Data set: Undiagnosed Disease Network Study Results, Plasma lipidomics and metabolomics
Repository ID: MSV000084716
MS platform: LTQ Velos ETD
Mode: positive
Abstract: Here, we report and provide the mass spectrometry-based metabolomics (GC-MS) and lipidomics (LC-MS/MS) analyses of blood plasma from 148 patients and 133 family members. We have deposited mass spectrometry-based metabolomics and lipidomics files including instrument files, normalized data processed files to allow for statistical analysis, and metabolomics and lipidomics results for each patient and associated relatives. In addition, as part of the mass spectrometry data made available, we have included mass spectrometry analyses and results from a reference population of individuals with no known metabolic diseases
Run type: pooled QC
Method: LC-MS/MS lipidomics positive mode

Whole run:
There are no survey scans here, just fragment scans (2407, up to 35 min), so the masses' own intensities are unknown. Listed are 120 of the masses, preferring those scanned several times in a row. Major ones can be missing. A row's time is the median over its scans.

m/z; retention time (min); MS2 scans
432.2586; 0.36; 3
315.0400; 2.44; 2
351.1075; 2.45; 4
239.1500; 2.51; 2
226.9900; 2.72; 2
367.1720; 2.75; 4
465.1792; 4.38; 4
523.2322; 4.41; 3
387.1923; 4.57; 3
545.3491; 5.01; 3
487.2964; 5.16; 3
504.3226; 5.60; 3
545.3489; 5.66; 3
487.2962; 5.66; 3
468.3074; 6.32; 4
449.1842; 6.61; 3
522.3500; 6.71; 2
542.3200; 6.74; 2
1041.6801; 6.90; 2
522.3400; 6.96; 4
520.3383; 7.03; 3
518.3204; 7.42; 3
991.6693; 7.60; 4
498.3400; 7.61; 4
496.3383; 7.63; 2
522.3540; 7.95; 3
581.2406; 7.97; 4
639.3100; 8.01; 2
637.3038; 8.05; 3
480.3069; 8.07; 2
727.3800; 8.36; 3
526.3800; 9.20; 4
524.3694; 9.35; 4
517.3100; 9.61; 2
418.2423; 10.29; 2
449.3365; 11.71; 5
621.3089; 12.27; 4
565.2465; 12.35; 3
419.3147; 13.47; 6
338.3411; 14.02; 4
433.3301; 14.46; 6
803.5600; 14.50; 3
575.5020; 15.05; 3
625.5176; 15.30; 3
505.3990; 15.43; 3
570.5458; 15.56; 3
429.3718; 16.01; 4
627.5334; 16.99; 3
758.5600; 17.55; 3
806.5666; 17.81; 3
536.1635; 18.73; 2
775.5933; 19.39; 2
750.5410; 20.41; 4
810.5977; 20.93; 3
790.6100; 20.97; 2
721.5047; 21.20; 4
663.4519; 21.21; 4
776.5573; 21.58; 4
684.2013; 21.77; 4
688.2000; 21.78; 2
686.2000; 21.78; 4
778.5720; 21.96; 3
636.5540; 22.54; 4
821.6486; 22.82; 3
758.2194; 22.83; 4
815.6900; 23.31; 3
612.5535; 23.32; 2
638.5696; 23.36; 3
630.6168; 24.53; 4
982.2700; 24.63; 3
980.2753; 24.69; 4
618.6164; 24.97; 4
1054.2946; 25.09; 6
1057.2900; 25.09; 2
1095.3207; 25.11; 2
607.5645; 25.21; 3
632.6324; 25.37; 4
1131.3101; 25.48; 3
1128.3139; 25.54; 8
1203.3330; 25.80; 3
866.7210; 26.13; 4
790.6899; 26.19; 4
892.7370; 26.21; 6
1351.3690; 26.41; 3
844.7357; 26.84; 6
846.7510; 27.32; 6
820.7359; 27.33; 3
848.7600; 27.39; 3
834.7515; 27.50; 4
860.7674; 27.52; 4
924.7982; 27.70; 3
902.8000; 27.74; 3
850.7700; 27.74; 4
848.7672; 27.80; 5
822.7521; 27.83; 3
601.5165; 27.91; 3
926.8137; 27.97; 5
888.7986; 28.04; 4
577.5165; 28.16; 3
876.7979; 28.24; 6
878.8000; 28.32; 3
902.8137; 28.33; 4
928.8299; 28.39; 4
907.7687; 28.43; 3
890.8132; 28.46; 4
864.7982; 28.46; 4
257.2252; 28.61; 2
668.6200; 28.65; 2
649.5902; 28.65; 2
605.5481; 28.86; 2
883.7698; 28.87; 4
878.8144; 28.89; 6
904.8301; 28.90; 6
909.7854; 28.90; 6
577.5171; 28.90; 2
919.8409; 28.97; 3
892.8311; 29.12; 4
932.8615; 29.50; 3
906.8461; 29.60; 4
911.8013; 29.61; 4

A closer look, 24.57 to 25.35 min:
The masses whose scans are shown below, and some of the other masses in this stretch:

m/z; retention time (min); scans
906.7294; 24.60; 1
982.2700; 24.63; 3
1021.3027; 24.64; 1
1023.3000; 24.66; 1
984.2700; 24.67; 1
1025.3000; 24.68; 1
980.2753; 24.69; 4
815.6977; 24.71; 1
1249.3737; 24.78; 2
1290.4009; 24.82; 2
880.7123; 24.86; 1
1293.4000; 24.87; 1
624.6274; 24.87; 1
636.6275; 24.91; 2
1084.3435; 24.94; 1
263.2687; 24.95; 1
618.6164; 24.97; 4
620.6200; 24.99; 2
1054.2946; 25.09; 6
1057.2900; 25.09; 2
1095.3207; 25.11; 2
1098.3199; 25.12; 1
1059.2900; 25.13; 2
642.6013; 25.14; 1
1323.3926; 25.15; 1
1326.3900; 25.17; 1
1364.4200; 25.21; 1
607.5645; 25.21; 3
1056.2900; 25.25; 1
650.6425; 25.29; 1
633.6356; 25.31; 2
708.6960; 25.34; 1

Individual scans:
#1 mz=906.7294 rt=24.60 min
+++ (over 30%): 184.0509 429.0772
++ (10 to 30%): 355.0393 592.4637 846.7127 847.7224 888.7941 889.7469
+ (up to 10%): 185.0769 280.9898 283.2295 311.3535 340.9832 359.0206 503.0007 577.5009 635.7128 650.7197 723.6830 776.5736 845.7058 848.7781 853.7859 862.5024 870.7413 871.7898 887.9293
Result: Tentative composition C54H101NO7P+. A better scan would help confirm this.

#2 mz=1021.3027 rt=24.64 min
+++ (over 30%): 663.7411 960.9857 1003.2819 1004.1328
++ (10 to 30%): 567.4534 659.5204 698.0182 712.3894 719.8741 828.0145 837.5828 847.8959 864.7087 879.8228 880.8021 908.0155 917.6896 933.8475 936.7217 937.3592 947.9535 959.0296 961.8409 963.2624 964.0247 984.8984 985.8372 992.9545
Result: Tentative composition C47H54N2NaO22+. This ion alone may not settle the call.

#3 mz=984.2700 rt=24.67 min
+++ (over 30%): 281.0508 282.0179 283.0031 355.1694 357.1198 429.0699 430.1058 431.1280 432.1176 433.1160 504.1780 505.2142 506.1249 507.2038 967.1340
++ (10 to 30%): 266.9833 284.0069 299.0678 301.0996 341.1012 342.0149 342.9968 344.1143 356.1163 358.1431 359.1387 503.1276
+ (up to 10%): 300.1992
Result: Reads as siloxane background ion. A better scan would help confirm this.

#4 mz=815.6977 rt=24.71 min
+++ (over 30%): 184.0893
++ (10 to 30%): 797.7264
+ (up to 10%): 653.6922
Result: Tentative composition C47H96N2O6P+.

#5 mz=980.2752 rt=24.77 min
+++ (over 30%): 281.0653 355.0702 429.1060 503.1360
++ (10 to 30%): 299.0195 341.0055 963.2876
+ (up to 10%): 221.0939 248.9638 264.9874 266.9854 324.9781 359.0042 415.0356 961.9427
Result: Ion C45H51NNaO22+, likely [M+Na]+ of C45H51NO22; structure open. A better scan would help confirm this.
Peak assignments: m/z 221.0939 C14H14NaO+ | m/z 281.0653 C13H13O7+ | m/z 429.1060 C11H25O17+ | m/z 503.1360 C19H28NaO14+

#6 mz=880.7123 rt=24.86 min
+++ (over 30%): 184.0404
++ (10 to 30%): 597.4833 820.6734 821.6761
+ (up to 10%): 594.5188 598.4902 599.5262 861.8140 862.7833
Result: Tentative composition C52H99NO7P+. A better scan would help confirm this.

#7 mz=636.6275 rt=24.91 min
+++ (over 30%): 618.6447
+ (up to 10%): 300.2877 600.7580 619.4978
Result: Ion formula C41H82NO3+; adduct and structure open. A better scan would help confirm this. Some main peaks are unassigned, so the spectrum may be mixed.

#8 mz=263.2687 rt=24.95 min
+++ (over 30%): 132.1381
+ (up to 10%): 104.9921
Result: Tentative composition C14H35N2O2+.
Peak assignments: m/z 132.1381 C7H18NO+ (C7H17NO lost)

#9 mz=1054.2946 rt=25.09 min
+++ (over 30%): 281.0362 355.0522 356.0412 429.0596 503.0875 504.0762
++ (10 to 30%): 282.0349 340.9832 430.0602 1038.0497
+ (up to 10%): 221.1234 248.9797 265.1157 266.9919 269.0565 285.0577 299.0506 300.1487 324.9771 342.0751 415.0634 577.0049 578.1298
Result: Reads as siloxane background ion. A better scan would help confirm this.

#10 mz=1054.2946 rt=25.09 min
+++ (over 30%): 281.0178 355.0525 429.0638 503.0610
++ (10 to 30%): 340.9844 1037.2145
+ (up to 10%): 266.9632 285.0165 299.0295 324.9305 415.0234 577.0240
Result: Reads as siloxane background ion. A better scan would help confirm this.

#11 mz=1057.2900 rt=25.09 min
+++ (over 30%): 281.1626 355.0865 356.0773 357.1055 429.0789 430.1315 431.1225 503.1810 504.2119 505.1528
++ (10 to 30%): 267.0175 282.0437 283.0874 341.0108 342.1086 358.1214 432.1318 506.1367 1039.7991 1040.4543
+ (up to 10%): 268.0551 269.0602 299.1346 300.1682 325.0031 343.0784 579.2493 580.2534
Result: Reads as siloxane background ion. A better scan would help confirm this.

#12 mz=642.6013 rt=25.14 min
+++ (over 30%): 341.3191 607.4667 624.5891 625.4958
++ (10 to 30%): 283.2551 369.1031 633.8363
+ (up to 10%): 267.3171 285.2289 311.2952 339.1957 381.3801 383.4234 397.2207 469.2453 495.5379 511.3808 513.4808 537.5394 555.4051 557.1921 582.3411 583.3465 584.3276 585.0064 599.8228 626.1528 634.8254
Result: Tentative composition C39H80NO5+.

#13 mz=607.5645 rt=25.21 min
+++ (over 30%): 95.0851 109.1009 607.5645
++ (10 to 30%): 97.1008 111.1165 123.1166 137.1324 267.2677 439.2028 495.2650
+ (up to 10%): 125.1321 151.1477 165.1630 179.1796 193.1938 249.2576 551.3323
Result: Ion C39H75O4+, likely [M+H-H2O]+ of C39H76O5; structure open. Likely class: Glycerolipids.
Peak assignments: m/z 95.0851 C7H11+ | m/z 97.1008 C7H13+ | m/z 109.1009 C8H13+ | m/z 111.1165 C8H15+ | m/z 123.1166 C9H15+ | m/z 125.1321 C9H17+ | m/z 137.1324 C10H17+ | m/z 151.1477 C11H19+ | m/z 249.2576 C18H33+ | m/z 267.2677 C18H35O+ | m/z 607.5645 precursor

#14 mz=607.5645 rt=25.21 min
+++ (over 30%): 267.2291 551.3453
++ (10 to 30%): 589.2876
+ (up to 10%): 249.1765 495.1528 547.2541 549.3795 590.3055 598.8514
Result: Ion formula C39H75O4+; adduct and structure open. A better scan would help confirm this.

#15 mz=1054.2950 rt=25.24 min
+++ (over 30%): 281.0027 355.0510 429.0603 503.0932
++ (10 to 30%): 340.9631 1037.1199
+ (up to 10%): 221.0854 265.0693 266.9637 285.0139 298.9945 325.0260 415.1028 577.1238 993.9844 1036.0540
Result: Reads as siloxane background ion. A better scan would help confirm this.

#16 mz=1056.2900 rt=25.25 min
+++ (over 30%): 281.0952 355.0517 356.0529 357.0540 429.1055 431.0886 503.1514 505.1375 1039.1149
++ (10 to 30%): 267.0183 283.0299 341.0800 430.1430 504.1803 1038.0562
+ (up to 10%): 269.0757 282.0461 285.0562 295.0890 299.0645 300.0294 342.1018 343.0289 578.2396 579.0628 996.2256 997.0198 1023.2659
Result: Reads as siloxane background ion. A better scan would help confirm this.

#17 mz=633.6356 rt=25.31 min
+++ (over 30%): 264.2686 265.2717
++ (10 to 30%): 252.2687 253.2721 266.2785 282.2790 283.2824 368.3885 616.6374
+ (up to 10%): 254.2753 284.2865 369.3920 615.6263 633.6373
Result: Tentative composition C42H82NO2+. What was isolated is the M+1 isotope of that ion.

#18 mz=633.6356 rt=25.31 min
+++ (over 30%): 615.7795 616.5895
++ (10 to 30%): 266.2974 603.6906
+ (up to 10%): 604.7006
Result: Ion formula C42H82NO2+; adduct and structure open. What was isolated is the M+1 isotope of that ion.

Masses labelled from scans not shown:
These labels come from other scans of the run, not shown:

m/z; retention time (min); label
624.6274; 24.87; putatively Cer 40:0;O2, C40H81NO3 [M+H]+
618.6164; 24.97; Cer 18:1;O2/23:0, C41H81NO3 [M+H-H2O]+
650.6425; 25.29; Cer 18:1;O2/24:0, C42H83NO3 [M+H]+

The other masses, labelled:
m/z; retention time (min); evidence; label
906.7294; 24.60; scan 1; tentatively C54H101NO7P+
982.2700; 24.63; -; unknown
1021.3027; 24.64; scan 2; tentatively C47H54N2NaO22+
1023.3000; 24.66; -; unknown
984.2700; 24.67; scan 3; probably a siloxane background ion
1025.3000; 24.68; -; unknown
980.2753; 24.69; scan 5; probably C45H51NO22 [M+Na]+
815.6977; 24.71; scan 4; tentatively C47H96N2O6P+
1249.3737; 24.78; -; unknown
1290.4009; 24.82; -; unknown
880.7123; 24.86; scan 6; tentatively C52H99NO7P+
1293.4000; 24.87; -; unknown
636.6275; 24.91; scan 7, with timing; probably [M+H]+ of the molecule that gives 618.6164 (Cer 18:1;O2/23:0)
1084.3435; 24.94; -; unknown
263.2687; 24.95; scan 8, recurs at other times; tentatively C14H35N2O2+ (perhaps background, or a peak's tail)
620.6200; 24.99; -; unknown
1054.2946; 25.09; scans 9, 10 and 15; probably a siloxane background ion
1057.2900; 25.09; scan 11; probably a siloxane background ion
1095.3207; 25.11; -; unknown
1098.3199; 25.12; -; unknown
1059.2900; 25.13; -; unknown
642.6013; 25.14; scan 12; tentatively C39H80NO5+
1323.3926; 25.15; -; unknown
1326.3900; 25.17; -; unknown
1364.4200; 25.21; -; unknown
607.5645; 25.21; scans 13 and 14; probably C39H76O5 [M+H-H2O]+
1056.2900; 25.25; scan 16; probably a siloxane background ion
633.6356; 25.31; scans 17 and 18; perhaps an isotope peak of C42H82NO2+
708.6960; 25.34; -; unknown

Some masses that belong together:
- At 24.97 min, 2 masses probably come from one molecule, Cer 18:1;O2/23:0 (C41H81NO3): 618.6164 [M+H-H2O]+ and 636.6275 [M+H]+.